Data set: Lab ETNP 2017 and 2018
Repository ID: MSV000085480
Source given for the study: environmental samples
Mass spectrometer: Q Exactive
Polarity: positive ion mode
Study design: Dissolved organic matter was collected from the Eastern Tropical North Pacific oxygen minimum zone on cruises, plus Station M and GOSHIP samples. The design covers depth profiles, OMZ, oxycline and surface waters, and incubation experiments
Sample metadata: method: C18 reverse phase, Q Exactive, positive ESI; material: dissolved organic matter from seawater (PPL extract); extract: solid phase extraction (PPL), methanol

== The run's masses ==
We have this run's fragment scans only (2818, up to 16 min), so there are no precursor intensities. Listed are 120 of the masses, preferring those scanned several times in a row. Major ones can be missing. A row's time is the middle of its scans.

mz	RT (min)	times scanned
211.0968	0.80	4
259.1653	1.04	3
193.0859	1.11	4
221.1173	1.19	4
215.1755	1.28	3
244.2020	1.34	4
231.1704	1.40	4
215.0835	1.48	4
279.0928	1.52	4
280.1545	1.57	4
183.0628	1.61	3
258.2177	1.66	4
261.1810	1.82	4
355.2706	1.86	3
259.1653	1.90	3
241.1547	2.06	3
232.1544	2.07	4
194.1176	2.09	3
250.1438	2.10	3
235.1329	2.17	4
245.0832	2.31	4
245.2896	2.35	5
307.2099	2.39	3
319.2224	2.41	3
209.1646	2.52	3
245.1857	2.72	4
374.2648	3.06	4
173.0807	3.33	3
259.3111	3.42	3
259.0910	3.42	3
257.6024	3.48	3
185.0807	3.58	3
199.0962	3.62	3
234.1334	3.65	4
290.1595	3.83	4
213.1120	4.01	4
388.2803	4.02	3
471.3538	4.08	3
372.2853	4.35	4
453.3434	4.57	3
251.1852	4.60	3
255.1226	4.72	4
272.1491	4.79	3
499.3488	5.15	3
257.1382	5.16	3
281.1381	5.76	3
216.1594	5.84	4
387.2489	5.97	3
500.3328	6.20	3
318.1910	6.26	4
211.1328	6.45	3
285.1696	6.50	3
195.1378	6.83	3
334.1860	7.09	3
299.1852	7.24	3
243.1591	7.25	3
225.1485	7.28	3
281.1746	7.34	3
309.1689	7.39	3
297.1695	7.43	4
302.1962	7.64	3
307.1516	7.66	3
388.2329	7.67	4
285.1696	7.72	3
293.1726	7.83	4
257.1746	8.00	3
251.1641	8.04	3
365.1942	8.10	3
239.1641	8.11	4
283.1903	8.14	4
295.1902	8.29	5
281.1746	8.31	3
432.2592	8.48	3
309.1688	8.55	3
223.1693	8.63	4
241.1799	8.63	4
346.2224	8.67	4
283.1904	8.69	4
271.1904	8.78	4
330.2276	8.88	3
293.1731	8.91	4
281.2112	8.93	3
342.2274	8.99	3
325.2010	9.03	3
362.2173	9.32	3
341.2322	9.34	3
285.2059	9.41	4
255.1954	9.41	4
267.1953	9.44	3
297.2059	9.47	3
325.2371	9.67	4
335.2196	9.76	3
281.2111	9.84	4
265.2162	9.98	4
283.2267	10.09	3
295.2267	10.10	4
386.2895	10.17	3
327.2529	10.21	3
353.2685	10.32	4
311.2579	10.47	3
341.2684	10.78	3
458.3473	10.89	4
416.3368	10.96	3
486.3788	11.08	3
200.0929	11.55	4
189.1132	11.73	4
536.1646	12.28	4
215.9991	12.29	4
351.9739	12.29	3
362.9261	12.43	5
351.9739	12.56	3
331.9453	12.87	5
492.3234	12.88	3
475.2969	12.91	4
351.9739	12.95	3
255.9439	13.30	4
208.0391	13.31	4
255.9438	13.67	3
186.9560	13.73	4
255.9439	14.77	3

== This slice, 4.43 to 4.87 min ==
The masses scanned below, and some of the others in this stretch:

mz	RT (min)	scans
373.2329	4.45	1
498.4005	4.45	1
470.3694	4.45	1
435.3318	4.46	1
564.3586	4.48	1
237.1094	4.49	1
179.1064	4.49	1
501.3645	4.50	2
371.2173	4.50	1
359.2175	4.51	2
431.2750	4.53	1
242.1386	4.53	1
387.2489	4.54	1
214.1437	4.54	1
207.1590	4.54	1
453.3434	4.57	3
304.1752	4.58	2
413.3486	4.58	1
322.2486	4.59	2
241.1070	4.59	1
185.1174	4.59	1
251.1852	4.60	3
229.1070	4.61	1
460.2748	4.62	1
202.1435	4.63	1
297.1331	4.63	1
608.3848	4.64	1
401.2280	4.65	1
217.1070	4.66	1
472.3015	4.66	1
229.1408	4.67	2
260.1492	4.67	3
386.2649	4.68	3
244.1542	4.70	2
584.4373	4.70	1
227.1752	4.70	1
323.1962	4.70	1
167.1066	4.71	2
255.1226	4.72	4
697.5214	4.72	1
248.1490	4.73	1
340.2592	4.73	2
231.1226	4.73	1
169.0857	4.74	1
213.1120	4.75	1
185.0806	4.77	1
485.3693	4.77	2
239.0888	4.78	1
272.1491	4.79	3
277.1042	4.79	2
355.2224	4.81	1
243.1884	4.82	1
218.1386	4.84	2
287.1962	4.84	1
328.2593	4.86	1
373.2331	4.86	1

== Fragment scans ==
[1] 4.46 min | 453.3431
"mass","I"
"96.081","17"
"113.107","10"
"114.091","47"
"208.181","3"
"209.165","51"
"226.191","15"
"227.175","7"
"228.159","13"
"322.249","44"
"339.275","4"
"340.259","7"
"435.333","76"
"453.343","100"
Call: Composition C24H45N4O4+; not identified further. Confidence 0.99.
Peak formulas, by exact mass: m/z 96.081 C6H10N+ | m/z 113.107 C6H13N2+ | m/z 114.091 C6H12NO+ | m/z 208.181 C12H22N3+ | m/z 209.165 C12H21N2O+ | m/z 226.191 C12H24N3O+ | m/z 227.175 C12H23N2O2+ | m/z 228.159 C12H22NO3+ | m/z 322.249 C18H32N3O2+ loss of C6H13NO2 | m/z 339.275 C18H35N4O2+ loss of C6H10O2 | m/z 340.259 C18H34N3O3+ loss of C6H11NO | m/z 435.333 C24H43N4O3+ loss of H2O | m/z 453.343 C24H45N4O4+ precursor

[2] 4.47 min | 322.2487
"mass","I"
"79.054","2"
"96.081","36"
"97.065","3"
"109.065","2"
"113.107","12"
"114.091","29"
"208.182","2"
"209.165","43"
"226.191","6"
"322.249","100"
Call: Ion formula probably C18H32N3O2+. Confidence 0.83.
Peak formulas, by exact mass: m/z 79.054 C6H7+ | m/z 96.081 C6H10N+ | m/z 97.065 C6H9O+ | m/z 109.065 C7H9O+ | m/z 113.107 C6H13N2+ | m/z 114.091 C6H12NO+ | m/z 209.165 C12H21N2O+ loss of C6H11NO | m/z 226.191 C12H24N3O+ loss of C6H8O | m/z 322.249 C18H32N3O2+ precursor

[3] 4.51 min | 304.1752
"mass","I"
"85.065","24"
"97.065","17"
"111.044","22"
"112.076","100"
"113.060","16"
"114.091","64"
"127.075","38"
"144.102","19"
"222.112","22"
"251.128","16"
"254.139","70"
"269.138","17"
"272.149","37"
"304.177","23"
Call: Composition C14H26NO6+; not identified further. Confidence 0.95.
Peak formulas, by exact mass: m/z 85.065 C5H9O+ | m/z 97.065 C6H9O+ | m/z 111.044 C6H7O2+ loss of C8H19NO4 | m/z 112.076 C6H10NO+ loss of C8H16O5 | m/z 113.060 C6H9O2+ loss of C8H17NO4 | m/z 114.091 C6H12NO+ loss of C8H14O5 | m/z 127.075 C7H11O2+ loss of C7H15NO4 | m/z 144.102 C7H14NO2+ loss of C7H12O4 | m/z 222.112 C12H16NO3+ | m/z 251.128 C14H19O4+ loss of 2 H2O + NH3 | m/z 254.139 C13H20NO4+ | m/z 269.138 C14H21O5+ loss of H2O + NH3 | m/z 272.149 C13H22NO5+ loss of CH4O | m/z 304.177 C14H26NO6+ precursor

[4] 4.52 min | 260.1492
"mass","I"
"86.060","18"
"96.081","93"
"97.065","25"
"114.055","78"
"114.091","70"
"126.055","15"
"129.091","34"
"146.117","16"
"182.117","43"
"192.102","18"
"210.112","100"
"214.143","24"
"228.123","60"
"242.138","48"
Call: C12H22NO5+; most likely C12H21NO5 as [M+H]+. No structure assigned. Confidence 0.99.
Peak formulas, by exact mass: m/z 86.060 C4H8NO+ loss of C8H14O4 | m/z 96.081 C6H10N+ loss of C6H12O5 | m/z 97.065 C6H9O+ loss of C6H13NO4 | m/z 114.055 C5H8NO2+ loss of C7H14O3 | m/z 114.091 C6H12NO+ loss of C6H10O4 | m/z 126.055 C6H8NO2+ loss of C6H14O3 | m/z 129.091 C7H13O2+ loss of C5H9NO3 | m/z 146.117 C7H16NO2+ loss of C5H6O3 | m/z 182.117 C10H16NO2+ loss of C2H6O3 | m/z 192.102 C11H14NO2+ | m/z 210.112 C11H16NO3+ | m/z 214.143 C11H20NO3+ loss of CH2O2 | m/z 228.123 C11H18NO4+ loss of CH4O | m/z 242.138 C12H20NO4+ loss of H2O
Chance of each structure for C12H21NO5 [M+H]+: COC(=O)CCCCCNC(=O)CCCC(=O)O (in silico) (15%) | 6-(5-carboxypentylamino)-6-oxohexanoic acid, O=C(O)CCCCCNC(=O)CCCCC(=O)O (5%) | not listed (80%)

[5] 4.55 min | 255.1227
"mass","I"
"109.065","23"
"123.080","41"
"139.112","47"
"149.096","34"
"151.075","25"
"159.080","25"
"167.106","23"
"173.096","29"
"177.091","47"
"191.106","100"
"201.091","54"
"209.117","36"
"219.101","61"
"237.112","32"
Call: C13H19O5+; most likely C13H18O5 as [M+H]+. No structure assigned. Confidence 0.92.
Peak formulas, by exact mass: m/z 109.065 C7H9O+ loss of C6H10O4 | m/z 139.112 C9H15O+ loss of C4H4O4 | m/z 149.096 C10H13O+ loss of C3H6O4 | m/z 151.075 C9H11O2+ loss of C4H8O3 | m/z 159.080 C11H11O+ | m/z 167.106 C10H15O2+ loss of C3H4O3 | m/z 173.096 C12H13O+ | m/z 177.091 C11H13O2+ loss of C2H6O3 | m/z 191.106 C12H15O2+ loss of CH2O2 + H2O | m/z 201.091 C13H13O2+ loss of 3 H2O | m/z 209.117 C12H17O3+ loss of CH2O2 | m/z 219.101 C13H15O3+ loss of 2 H2O | m/z 237.112 C13H17O4+ loss of H2O

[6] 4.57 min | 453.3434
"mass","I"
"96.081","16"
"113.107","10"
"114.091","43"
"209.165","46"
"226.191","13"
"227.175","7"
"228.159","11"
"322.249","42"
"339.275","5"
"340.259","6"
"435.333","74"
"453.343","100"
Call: Composition C24H45N4O4+; not identified further. Confidence 0.99.
Peak formulas, by exact mass: m/z 96.081 C6H10N+ | m/z 113.107 C6H13N2+ | m/z 114.091 C6H12NO+ | m/z 209.165 C12H21N2O+ | m/z 226.191 C12H24N3O+ | m/z 227.175 C12H23N2O2+ | m/z 228.159 C12H22NO3+ | m/z 322.249 C18H32N3O2+ loss of C6H13NO2 | m/z 339.275 C18H35N4O2+ loss of C6H10O2 | m/z 340.259 C18H34N3O3+ loss of C6H11NO | m/z 435.333 C24H43N4O3+ loss of H2O | m/z 453.343 C24H45N4O4+ precursor

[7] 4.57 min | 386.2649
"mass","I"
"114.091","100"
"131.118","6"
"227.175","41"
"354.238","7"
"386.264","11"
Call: C19H36N3O5+; most likely C19H35N3O5 as [M+H]+. No structure assigned. Confidence 0.99.
Peak formulas, by exact mass: m/z 114.091 C6H12NO+ | m/z 131.118 C6H15N2O+ | m/z 227.175 C12H23N2O2+ loss of C7H13NO3 | m/z 354.238 C18H32N3O4+ loss of CH4O | m/z 386.264 C19H36N3O5+ precursor

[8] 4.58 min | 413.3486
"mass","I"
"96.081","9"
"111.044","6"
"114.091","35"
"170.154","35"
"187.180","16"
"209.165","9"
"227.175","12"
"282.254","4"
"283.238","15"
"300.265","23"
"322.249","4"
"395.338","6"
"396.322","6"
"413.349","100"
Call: C22H45N4O3+; most likely C22H44N4O3 as [M+H]+. No structure assigned. Confidence 0.97.
Peak formulas, by exact mass: m/z 96.081 C6H10N+ | m/z 111.044 C6H7O2+ | m/z 114.091 C6H12NO+ | m/z 170.154 C10H20NO+ | m/z 187.180 C10H23N2O+ | m/z 209.165 C12H21N2O+ | m/z 227.175 C12H23N2O2+ loss of C10H22N2O | m/z 282.254 C16H32N3O+ loss of C6H13NO2 | m/z 283.238 C16H31N2O2+ loss of C6H14N2O | m/z 300.265 C16H34N3O2+ loss of C6H11NO | m/z 395.338 C22H43N4O2+ loss of H2O | m/z 396.322 C22H42N3O3+ loss of NH3 | m/z 413.349 C22H45N4O3+ precursor
Chance of each structure for C22H44N4O3 [M+H]+: CCCCNC(=O)CCCCCNC(=O)CCCCCNC(=O)CCCCCN (in silico) (11%) | not listed (89%)

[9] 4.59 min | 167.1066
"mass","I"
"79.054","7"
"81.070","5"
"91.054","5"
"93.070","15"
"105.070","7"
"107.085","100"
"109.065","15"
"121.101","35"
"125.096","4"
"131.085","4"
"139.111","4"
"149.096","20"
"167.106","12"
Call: Composition C10H15O2+; not identified further. May be an in-source fragment. Confidence 1.00.
Peak formulas, by exact mass: m/z 79.054 C6H7+ loss of C4H8O2 | m/z 81.070 C6H9+ loss of C4H6O2 | m/z 91.054 C7H7+ loss of C3H8O2 | m/z 93.070 C7H9+ loss of C3H6O2 | m/z 105.070 C8H9+ loss of C2H6O2 | m/z 107.085 C8H11+ loss of C2H4O2 | m/z 109.065 C7H9O+ loss of C3H6O | m/z 125.096 C8H13O+ loss of C2H2O | m/z 131.085 C10H11+ loss of 2 H2O | m/z 139.111 C9H15O+ loss of CO | m/z 149.096 C10H13O+ loss of H2O | m/z 167.106 C10H15O2+ precursor

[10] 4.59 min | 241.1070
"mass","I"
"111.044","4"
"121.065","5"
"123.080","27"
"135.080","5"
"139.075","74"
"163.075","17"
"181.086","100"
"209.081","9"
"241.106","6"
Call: C12H17O5+; most likely C12H16O5 as [M+H]+. No structure assigned. Confidence 0.81.
Peak formulas, by exact mass: m/z 111.044 C6H7O2+ loss of C6H10O3 | m/z 121.065 C8H9O+ loss of C4H8O4 | m/z 135.080 C9H11O+ loss of C3H6O4 | m/z 139.075 C8H11O2+ loss of C4H6O3 | m/z 163.075 C10H11O2+ loss of C2H6O3 | m/z 181.086 C10H13O3+ loss of C2H4O2 | m/z 209.081 C11H13O4+ loss of CH4O | m/z 241.106 C12H17O5+ precursor

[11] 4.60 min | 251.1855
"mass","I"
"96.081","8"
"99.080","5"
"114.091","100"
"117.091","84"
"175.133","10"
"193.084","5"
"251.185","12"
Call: Composition C12H27O5+; not identified further. This scan alone may not settle the call.

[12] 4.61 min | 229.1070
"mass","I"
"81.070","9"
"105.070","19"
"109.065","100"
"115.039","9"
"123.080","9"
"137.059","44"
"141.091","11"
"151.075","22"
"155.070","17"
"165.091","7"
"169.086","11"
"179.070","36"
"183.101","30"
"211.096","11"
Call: C11H17O5+; most likely C11H16O5 as [M+H]+. No structure assigned. Confidence 0.90.
Peak formulas, by exact mass: m/z 81.070 C6H9+ loss of C5H8O5 | m/z 105.070 C8H9+ loss of C3H8O5 | m/z 109.065 C7H9O+ loss of C4H8O4 | m/z 115.039 C5H7O3+ loss of C6H10O2 | m/z 137.059 C8H9O2+ loss of C3H8O3 | m/z 141.091 C8H13O2+ loss of C3H4O3 | m/z 151.075 C9H11O2+ loss of C2H6O3 | m/z 155.070 C8H11O3+ loss of C3H6O2 | m/z 165.091 C10H13O2+ loss of CH2O2 + H2O | m/z 169.086 C9H13O3+ loss of C2H4O2 | m/z 179.070 C10H11O3+ | m/z 183.101 C10H15O3+ loss of CH2O2 | m/z 211.096 C11H15O4+ loss of H2O

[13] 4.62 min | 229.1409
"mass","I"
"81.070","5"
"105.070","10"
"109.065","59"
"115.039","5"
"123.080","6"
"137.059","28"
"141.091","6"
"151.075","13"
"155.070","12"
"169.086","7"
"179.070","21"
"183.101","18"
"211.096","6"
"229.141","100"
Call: Composition C10H22NaO4+; not identified further. Another ion of the same compound would help confirm this.

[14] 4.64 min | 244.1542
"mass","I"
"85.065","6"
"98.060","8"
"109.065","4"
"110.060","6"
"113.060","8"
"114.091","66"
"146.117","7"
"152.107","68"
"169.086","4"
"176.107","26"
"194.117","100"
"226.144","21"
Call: Composition C12H22NO4+; not identified further. Confidence 1.00.
Peak formulas, by exact mass: m/z 85.065 C5H9O+ loss of C7H13NO3 | m/z 98.060 C5H8NO+ loss of C7H14O3 | m/z 109.065 C7H9O+ loss of C5H13NO3 | m/z 110.060 C6H8NO+ loss of C6H14O3 | m/z 113.060 C6H9O2+ loss of C6H13NO2 | m/z 114.091 C6H12NO+ loss of C6H10O3 | m/z 146.117 C7H16NO2+ loss of C5H6O2 | m/z 152.107 C9H14NO+ loss of C3H8O3 | m/z 169.086 C9H13O3+ loss of C3H9NO | m/z 176.107 C11H14NO+ | m/z 194.117 C11H16NO2+ | m/z 226.144 C12H20NO3+ loss of H2O

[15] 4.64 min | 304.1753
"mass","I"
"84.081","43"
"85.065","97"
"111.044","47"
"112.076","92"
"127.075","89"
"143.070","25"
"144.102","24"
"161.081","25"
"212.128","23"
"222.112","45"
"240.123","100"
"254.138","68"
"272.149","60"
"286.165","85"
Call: C14H26NO6+; most likely C14H25NO6 as [M+H]+. No structure assigned. Confidence 0.92.
Peak formulas, by exact mass: m/z 84.081 C5H10N+ | m/z 85.065 C5H9O+ | m/z 111.044 C6H7O2+ loss of C8H19NO4 | m/z 112.076 C6H10NO+ loss of C8H16O5 | m/z 127.075 C7H11O2+ loss of C7H15NO4 | m/z 143.070 C7H11O3+ loss of C7H15NO3 | m/z 144.102 C7H14NO2+ loss of C7H12O4 | m/z 161.081 C7H13O4+ loss of C7H13NO2 | m/z 212.128 C11H18NO3+ loss of C3H8O3 | m/z 222.112 C12H16NO3+ | m/z 240.123 C12H18NO4+ | m/z 254.138 C13H20NO4+ | m/z 272.149 C13H22NO5+ loss of CH4O | m/z 286.165 C14H24NO5+ loss of H2O

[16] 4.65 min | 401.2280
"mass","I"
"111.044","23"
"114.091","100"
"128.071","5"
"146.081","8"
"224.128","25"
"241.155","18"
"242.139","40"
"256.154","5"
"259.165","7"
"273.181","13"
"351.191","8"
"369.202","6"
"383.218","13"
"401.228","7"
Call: C19H33N2O7+; most likely C19H32N2O7 as [M+H]+. No structure assigned. Confidence 0.86.
Peak formulas, by exact mass: m/z 111.044 C6H7O2+ | m/z 114.091 C6H12NO+ | m/z 128.071 C6H10NO2+ | m/z 146.081 C6H12NO3+ | m/z 224.128 C12H18NO3+ loss of C7H15NO4 | m/z 241.155 C12H21N2O3+ loss of C7H12O4 | m/z 242.139 C12H20NO4+ loss of C7H13NO3 | m/z 256.154 C13H22NO4+ loss of C6H11NO3 | m/z 259.165 C12H23N2O4+ loss of C7H10O3 | m/z 273.181 C13H25N2O4+ loss of C6H8O3 | m/z 351.191 C18H27N2O5+ | m/z 369.202 C18H29N2O6+ loss of CH4O | m/z 383.218 C19H31N2O6+ loss of H2O | m/z 401.228 C19H33N2O7+ precursor

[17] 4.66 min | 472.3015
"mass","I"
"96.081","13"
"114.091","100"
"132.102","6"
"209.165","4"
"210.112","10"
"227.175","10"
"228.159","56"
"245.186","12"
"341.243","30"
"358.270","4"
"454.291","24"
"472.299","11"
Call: C23H42N3O7+; most likely C23H41N3O7 as [M+H]+. No structure assigned. Confidence 0.92.
Peak formulas, by exact mass: m/z 96.081 C6H10N+ | m/z 114.091 C6H12NO+ | m/z 132.102 C6H14NO2+ | m/z 209.165 C12H21N2O+ | m/z 210.112 C11H16NO3+ | m/z 227.175 C12H23N2O2+ | m/z 228.159 C12H22NO3+ | m/z 245.186 C12H25N2O3+ | m/z 341.243 C18H33N2O4+ loss of C5H9NO3 | m/z 358.270 C18H36N3O4+ loss of C5H6O3 | m/z 454.291 C23H40N3O6+ loss of H2O | m/z 472.299 C23H42N3O7+ precursor

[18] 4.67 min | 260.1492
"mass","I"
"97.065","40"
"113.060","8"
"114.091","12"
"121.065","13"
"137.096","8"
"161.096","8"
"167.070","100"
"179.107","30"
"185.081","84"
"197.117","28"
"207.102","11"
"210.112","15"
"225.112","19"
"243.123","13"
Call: Composition C12H22NO5+; not identified further. Confidence 1.00.
Peak formulas, by exact mass: m/z 97.065 C6H9O+ loss of C6H13NO4 | m/z 113.060 C6H9O2+ loss of C6H13NO3 | m/z 121.065 C8H9O+ | m/z 161.096 C11H13O+ | m/z 167.070 C9H11O3+ | m/z 179.107 C11H15O2+ | m/z 185.081 C9H13O4+ loss of C3H9NO | m/z 197.117 C11H17O3+ loss of CH5NO2 | m/z 207.102 C12H15O3+ loss of 2 H2O + NH3 | m/z 210.112 C11H16NO3+ | m/z 225.112 C12H17O4+ loss of H2O + NH3 | m/z 243.123 C12H19O5+ loss of NH3

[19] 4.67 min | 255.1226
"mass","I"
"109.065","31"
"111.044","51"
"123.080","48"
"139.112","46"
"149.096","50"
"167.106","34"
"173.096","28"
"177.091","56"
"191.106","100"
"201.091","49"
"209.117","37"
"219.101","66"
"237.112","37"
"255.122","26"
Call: C13H19O5+; most likely C13H18O5 as [M+H]+. No structure assigned. Confidence 0.92.
Peak formulas, by exact mass: m/z 109.065 C7H9O+ loss of C6H10O4 | m/z 111.044 C6H7O2+ loss of C7H12O3 | m/z 139.112 C9H15O+ loss of C4H4O4 | m/z 149.096 C10H13O+ loss of C3H6O4 | m/z 167.106 C10H15O2+ loss of C3H4O3 | m/z 173.096 C12H13O+ | m/z 177.091 C11H13O2+ loss of C2H6O3 | m/z 191.106 C12H15O2+ loss of CH2O2 + H2O | m/z 201.091 C13H13O2+ loss of 3 H2O | m/z 209.117 C12H17O3+ loss of CH2O2 | m/z 219.101 C13H15O3+ loss of 2 H2O | m/z 237.112 C13H17O4+ loss of H2O | m/z 255.122 C13H19O5+ precursor

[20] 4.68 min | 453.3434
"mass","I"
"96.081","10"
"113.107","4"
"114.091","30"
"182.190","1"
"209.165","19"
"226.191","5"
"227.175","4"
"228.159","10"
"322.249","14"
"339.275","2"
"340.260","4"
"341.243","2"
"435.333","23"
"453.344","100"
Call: Composition C24H45N4O4+; not identified further. Confidence 0.99. Likely class: Lactams.
Peak formulas, by exact mass: m/z 96.081 C6H10N+ | m/z 113.107 C6H13N2+ | m/z 114.091 C6H12NO+ | m/z 182.190 C12H24N+ | m/z 209.165 C12H21N2O+ | m/z 226.191 C12H24N3O+ | m/z 227.175 C12H23N2O2+ | m/z 228.159 C12H22NO3+ | m/z 322.249 C18H32N3O2+ loss of C6H13NO2 | m/z 339.275 C18H35N4O2+ loss of C6H10O2 | m/z 340.260 C18H34N3O3+ loss of C6H11NO | m/z 341.243 C18H33N2O4+ loss of C6H12N2 | m/z 435.333 C24H43N4O3+ loss of H2O | m/z 453.344 C24H45N4O4+ precursor

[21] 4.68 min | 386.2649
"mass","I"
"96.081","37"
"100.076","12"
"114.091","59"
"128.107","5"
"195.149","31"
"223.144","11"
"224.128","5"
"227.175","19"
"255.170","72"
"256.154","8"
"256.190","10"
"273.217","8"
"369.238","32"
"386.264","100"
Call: C19H36N3O5+; most likely C19H35N3O5 as [M+H]+. No structure assigned. Confidence 0.96.
Peak formulas, by exact mass: m/z 96.081 C6H10N+ | m/z 100.076 C5H10NO+ | m/z 114.091 C6H12NO+ | m/z 128.107 C7H14NO+ | m/z 195.149 C11H19N2O+ loss of C8H17NO4 | m/z 223.144 C12H19N2O2+ loss of C7H17NO3 | m/z 224.128 C12H18NO3+ loss of C7H18N2O2 | m/z 227.175 C12H23N2O2+ loss of C7H13NO3 | m/z 255.170 C13H23N2O3+ loss of C6H13NO2 | m/z 256.154 C13H22NO4+ loss of C6H14N2O | m/z 256.190 C14H26NO3+ loss of C5H10N2O2 | m/z 273.217 C14H29N2O3+ loss of C5H7NO2 | m/z 369.238 C19H33N2O5+ loss of NH3 | m/z 386.264 C19H36N3O5+ precursor

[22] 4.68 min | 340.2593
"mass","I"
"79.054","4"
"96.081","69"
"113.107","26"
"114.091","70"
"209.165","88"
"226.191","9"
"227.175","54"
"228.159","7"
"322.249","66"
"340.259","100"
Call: Composition C18H34N3O3+; not identified further. Confidence 0.99.
Peak formulas, by exact mass: m/z 79.054 C6H7+ | m/z 96.081 C6H10N+ | m/z 113.107 C6H13N2+ | m/z 114.091 C6H12NO+ | m/z 209.165 C12H21N2O+ loss of C6H13NO2 | m/z 226.191 C12H24N3O+ loss of C6H10O2 | m/z 227.175 C12H23N2O2+ loss of C6H11NO | m/z 228.159 C12H22NO3+ loss of C6H12N2 | m/z 322.249 C18H32N3O2+ loss of H2O | m/z 340.259 C18H34N3O3+ precursor

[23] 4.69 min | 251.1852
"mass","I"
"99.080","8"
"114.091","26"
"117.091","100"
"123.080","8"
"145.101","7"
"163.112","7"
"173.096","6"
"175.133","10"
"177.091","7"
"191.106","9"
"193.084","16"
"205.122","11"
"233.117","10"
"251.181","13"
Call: C12H27O5+; most likely C12H26O5 as [M+H]+. No structure assigned. Confidence 0.96.
Peak formulas, by exact mass: m/z 99.080 C6H11O+ | m/z 117.091 C6H13O2+ loss of C6H14O3 | m/z 163.112 C11H15O+ | m/z 175.133 C9H19O3+ loss of C3H8O2
Chance of each structure for C12H26O5 [M+H]+: Tetrapropylene glycol, CC(O)COC(C)COC(C)COC(C)CO (16%) | 3-[3-[3-(3-hydroxypropoxy)propoxy]propoxy]propan-1-ol, OCCCOCCCOCCCOCCCO (7%) | CC(O)COC(C)COCC(C)OCC(C)O (6%) | CC(O)COCC(C)OC(C)COCC(C)O (4%) | not listed (67%)

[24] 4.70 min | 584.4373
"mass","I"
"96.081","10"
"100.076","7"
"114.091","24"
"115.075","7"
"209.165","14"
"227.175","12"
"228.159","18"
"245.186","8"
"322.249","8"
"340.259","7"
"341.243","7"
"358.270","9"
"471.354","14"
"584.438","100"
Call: [M+H]+ of C30H57N5O6, probably NCCCCCC(=O)NCCCCCC(=O)NCCCCCC(=O)NCCCCCC(=O)NCCCCCC(=O)O. Confidence 0.80.
Peak formulas, by exact mass: m/z 96.081 C6H10N+ | m/z 100.076 C5H10NO+ | m/z 114.091 C6H12NO+ | m/z 115.075 C6H11O2+ | m/z 209.165 C12H21N2O+ | m/z 227.175 C12H23N2O2+ | m/z 228.159 C12H22NO3+ | m/z 245.186 C12H25N2O3+ | m/z 322.249 C18H32N3O2+ | m/z 340.259 C18H34N3O3+ | m/z 341.243 C18H33N2O4+ | m/z 358.270 C18H36N3O4+ | m/z 471.354 C24H47N4O5+ loss of C6H11NO | m/z 584.438 C30H58N5O6+ precursor
Chance of each structure for C30H57N5O6 [M+H]+: NCCCCCC(=O)NCCCCCC(=O)NCCCCCC(=O)NCCCCCC(=O)NCCCCCC(=O)O (80%) | not listed (20%)

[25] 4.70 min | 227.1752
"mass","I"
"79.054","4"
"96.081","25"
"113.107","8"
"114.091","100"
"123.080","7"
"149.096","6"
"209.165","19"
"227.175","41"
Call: Composition C12H23N2O2+; not identified further. May be an in-source fragment. Confidence 0.99.
Peak formulas, by exact mass: m/z 79.054 C6H7+ loss of C6H16N2O2 | m/z 96.081 C6H10N+ loss of C6H13NO2 | m/z 113.107 C6H13N2+ loss of C6H10O2 | m/z 114.091 C6H12NO+ loss of C6H11NO | m/z 149.096 C10H13O+ | m/z 209.165 C12H21N2O+ loss of H2O | m/z 227.175 C12H23N2O2+ precursor

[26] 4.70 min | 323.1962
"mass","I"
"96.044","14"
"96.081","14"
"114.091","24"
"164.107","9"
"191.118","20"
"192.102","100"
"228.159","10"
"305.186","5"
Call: C17H27N2O4+; most likely C17H26N2O4 as [M+H]+. No structure assigned. Confidence 0.86.
Peak formulas, by exact mass: m/z 96.044 C5H6NO+ | m/z 96.081 C6H10N+ | m/z 114.091 C6H12NO+ | m/z 164.107 C10H14NO+ loss of C7H13NO3 | m/z 191.118 C11H15N2O+ loss of C6H12O3 | m/z 192.102 C11H14NO2+ loss of C6H13NO2 | m/z 228.159 C12H22NO3+ loss of C5H5NO | m/z 305.186 C17H25N2O3+ loss of H2O

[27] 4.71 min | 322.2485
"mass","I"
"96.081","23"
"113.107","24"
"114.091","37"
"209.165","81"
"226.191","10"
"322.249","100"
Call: Ion formula probably C18H32N3O2+. Confidence 0.83.
Peak formulas, by exact mass: m/z 96.081 C6H10N+ | m/z 113.107 C6H13N2+ | m/z 114.091 C6H12NO+ | m/z 209.165 C12H21N2O+ loss of C6H11NO | m/z 226.191 C12H24N3O+ loss of C6H8O | m/z 322.249 C18H32N3O2+ precursor

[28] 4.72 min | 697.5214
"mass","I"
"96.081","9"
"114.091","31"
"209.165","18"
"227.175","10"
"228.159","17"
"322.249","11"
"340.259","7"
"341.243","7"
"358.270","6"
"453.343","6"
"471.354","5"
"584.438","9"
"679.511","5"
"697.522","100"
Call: [M+H]+ of C36H68N6O7, probably NCCCCCC(=O)NCCCCCC(=O)NCCCCCC(=O)NCCCCCC(=O)NCCCCCC(=O)NCCCCCC(=O)O. Confidence 0.79.
Peak formulas, by exact mass: m/z 96.081 C6H10N+ | m/z 114.091 C6H12NO+ | m/z 209.165 C12H21N2O+ | m/z 227.175 C12H23N2O2+ | m/z 228.159 C12H22NO3+ | m/z 322.249 C18H32N3O2+ | m/z 340.259 C18H34N3O3+ | m/z 341.243 C18H33N2O4+ | m/z 358.270 C18H36N3O4+ | m/z 453.343 C24H45N4O4+ | m/z 471.354 C24H47N4O5+ | m/z 584.438 C30H58N5O6+ loss of C6H11NO | m/z 679.511 C36H67N6O6+ loss of H2O | m/z 697.522 C36H69N6O7+ precursor
Chance of each structure for C36H68N6O7 [M+H]+: NCCCCCC(=O)NCCCCCC(=O)NCCCCCC(=O)NCCCCCC(=O)NCCCCCC(=O)NCCCCCC(=O)O (79%) | not listed (21%)

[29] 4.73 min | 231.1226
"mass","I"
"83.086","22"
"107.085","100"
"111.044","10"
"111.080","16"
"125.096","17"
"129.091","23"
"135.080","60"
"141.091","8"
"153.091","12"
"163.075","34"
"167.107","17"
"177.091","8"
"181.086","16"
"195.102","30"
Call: Composition C11H19O5+; not identified further. Confidence 1.00.
Peak formulas, by exact mass: m/z 83.086 C6H11+ loss of C5H8O5 | m/z 107.085 C8H11+ loss of C3H8O5 | m/z 111.044 C6H7O2+ loss of C5H12O3 | m/z 111.080 C7H11O+ loss of C4H8O4 | m/z 125.096 C8H13O+ loss of C3H6O4 | m/z 129.091 C7H13O2+ loss of C4H6O3 | m/z 135.080 C9H11O+ | m/z 141.091 C8H13O2+ loss of C3H6O3 | m/z 153.091 C9H13O2+ loss of C2H6O3 | m/z 163.075 C10H11O2+ | m/z 167.107 C10H15O2+ loss of CH2O2 + H2O | m/z 177.091 C11H13O2+ loss of 3 H2O | m/z 181.086 C10H13O3+ | m/z 195.102 C11H15O3+ loss of 2 H2O

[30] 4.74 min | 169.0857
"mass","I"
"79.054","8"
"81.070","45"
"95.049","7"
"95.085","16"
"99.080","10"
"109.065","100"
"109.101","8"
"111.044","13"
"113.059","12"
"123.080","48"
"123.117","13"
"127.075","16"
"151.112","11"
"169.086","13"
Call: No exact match. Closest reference: Vanylglycol, COc1cc(C(O)CO)ccc1O ([M+H-H2O]+ 167.0703), shifted by +2.0157 (+H2). 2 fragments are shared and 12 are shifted. That gives C9H13O3+. Treat the relationship as a lead only.
Peak formulas, by exact mass: m/z 79.054 C6H7+ loss of C3H6O3 | m/z 81.070 C6H9+ loss of C3H4O3 | m/z 95.049 C6H7O+ loss of C3H6O2 | m/z 95.085 C7H11+ loss of C2H2O3 | m/z 99.080 C6H11O+ loss of C3H2O2 | m/z 109.065 C7H9O+ loss of C2H4O2 | m/z 111.044 C6H7O2+ loss of C3H6O | m/z 113.059 C6H9O2+ loss of C3H4O | m/z 127.075 C7H11O2+ loss of C2H2O | m/z 169.086 C9H13O3+ precursor

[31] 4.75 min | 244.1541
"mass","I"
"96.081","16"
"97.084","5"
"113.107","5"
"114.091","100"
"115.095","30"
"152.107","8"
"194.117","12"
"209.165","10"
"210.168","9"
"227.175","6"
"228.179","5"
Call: Composition C12H22NO4+; not identified further. Confidence 1.00.
Peak formulas, by exact mass: m/z 96.081 C6H10N+ loss of C6H12O4 | m/z 114.091 C6H12NO+ loss of C6H10O3 | m/z 152.107 C9H14NO+ loss of C3H8O3 | m/z 194.117 C11H16NO2+

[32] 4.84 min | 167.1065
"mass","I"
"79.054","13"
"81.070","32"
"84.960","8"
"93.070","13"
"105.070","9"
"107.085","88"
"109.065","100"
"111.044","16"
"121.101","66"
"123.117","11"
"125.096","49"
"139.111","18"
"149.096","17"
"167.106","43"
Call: Composition C10H15O2+; not identified further. Confidence 1.00.
Peak formulas, by exact mass: m/z 79.054 C6H7+ loss of C4H8O2 | m/z 81.070 C6H9+ loss of C4H6O2 | m/z 93.070 C7H9+ loss of C3H6O2 | m/z 105.070 C8H9+ loss of C2H6O2 | m/z 107.085 C8H11+ loss of C2H4O2 | m/z 109.065 C7H9O+ loss of C3H6O | m/z 111.044 C6H7O2+ loss of C4H8 | m/z 123.117 C9H15+ loss of CO2 | m/z 125.096 C8H13O+ loss of C2H2O | m/z 139.111 C9H15O+ loss of CO | m/z 149.096 C10H13O+ loss of H2O | m/z 167.106 C10H15O2+ precursor

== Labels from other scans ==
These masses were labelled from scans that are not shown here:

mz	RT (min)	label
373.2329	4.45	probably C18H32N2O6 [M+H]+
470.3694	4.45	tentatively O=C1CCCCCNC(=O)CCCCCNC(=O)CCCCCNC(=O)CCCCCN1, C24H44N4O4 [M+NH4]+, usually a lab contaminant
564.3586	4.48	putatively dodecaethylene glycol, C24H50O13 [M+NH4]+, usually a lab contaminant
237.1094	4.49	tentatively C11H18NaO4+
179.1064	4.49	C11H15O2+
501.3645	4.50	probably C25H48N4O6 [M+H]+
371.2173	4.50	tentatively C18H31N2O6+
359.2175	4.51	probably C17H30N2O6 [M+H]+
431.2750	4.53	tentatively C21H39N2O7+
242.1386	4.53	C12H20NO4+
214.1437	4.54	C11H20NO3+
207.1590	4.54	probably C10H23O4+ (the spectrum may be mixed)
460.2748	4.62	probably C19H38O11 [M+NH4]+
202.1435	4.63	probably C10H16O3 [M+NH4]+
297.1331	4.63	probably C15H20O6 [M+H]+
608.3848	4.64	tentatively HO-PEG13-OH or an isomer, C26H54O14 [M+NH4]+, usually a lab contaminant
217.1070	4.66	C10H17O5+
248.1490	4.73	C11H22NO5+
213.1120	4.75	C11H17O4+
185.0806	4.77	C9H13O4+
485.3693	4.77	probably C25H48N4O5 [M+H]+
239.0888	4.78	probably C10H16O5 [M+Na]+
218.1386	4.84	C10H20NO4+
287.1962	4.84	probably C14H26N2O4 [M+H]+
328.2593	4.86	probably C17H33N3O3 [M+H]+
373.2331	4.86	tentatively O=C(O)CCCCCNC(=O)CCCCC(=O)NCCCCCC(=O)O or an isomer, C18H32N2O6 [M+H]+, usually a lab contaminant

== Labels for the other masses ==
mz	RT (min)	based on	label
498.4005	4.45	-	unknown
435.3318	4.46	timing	probably [M+H-H2O]+ of the molecule that gives 470.3694 (tentatively O=C1CCCCCNC(=O)CCCCCNC(=O)CCCCCNC(=O)CCCCCN1), usually a lab contaminant
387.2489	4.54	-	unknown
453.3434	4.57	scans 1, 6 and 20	C24H45N4O4+
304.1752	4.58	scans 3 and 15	probably C14H25NO6 [M+H]+
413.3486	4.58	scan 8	probably C22H44N4O3 [M+H]+
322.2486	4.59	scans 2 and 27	tentatively C18H32N3O2+
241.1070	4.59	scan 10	probably C12H16O5 [M+H]+
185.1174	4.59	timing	probably [M+H]+ of the molecule that gives 202.1435 (C10H16O3)
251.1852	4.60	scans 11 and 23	probably C12H26O5 [M+H]+
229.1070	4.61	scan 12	probably C11H16O5 [M+H]+
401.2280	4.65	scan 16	probably C19H32N2O7 [M+H]+
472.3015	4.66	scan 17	probably C23H41N3O7 [M+H]+
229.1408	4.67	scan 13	probably C10H22NaO4+
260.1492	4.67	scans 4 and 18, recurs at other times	probably C12H21NO5 [M+H]+ (perhaps background, or a peak's tail)
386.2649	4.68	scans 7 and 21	probably C19H35N3O5 [M+H]+
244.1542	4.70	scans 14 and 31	C12H22NO4+
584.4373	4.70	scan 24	likely NCCCCCC(=O)NCCCCCC(=O)NCCCCCC(=O)NCCCCCC(=O)NCCCCCC(=O)O, C30H57N5O6 [M+H]+, usually a lab contaminant
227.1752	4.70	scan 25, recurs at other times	C12H23N2O2+ (perhaps background, or a peak's tail)
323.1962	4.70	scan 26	probably C17H26N2O4 [M+H]+
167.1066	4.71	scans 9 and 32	C10H15O2+
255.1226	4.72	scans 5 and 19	probably C13H18O5 [M+H]+
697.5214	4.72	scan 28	likely NCCCCCC(=O)NCCCCCC(=O)NCCCCCC(=O)NCCCCCC(=O)NCCCCCC(=O)NCCCCCC(=O)O, C36H68N6O7 [M+H]+, usually a lab contaminant
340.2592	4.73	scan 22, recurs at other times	C18H34N3O3+ (perhaps background, or a peak's tail)
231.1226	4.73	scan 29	C11H19O5+
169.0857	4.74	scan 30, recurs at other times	C9H13O3+ (perhaps background, or a peak's tail)
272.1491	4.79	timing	probably [M+NH4]+ of the molecule that gives 255.1226 (C13H18O5)
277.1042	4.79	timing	probably [M+Na]+ of the molecule that gives 255.1226 (C13H18O5)
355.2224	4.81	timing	probably [M+H-H2O]+ of the molecule that gives 373.2331 (tentatively O=C(O)CCCCCNC(=O)CCCCC(=O)NCCCCCC(=O)O or an isomer), usually a lab contaminant
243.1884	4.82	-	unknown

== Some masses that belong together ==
- At 4.45 min, 2 masses probably come from one molecule, tentatively O=C1CCCCCNC(=O)CCCCCNC(=O)CCCCCNC(=O)CCCCCN1 (C24H44N4O4), usually a lab contaminant: 470.3694 [M+NH4]+ and 435.3318 [M+H-H2O]+.
- At 4.63 min, 2 masses probably come from one molecule, C10H16O3: 202.1435 [M+NH4]+ and 185.1174 [M+H]+.
- At 4.72 min, 3 masses probably come from one molecule, C13H18O5: 255.1226 [M+H]+, 277.1042 [M+Na]+ and 272.1491 [M+NH4]+.
- At 4.86 min, 2 masses probably come from one molecule, tentatively O=C(O)CCCCCNC(=O)CCCCC(=O)NCCCCCC(=O)O or an isomer (C18H32N2O6), usually a lab contaminant: 373.2331 [M+H]+ and 355.2224 [M+H-H2O]+.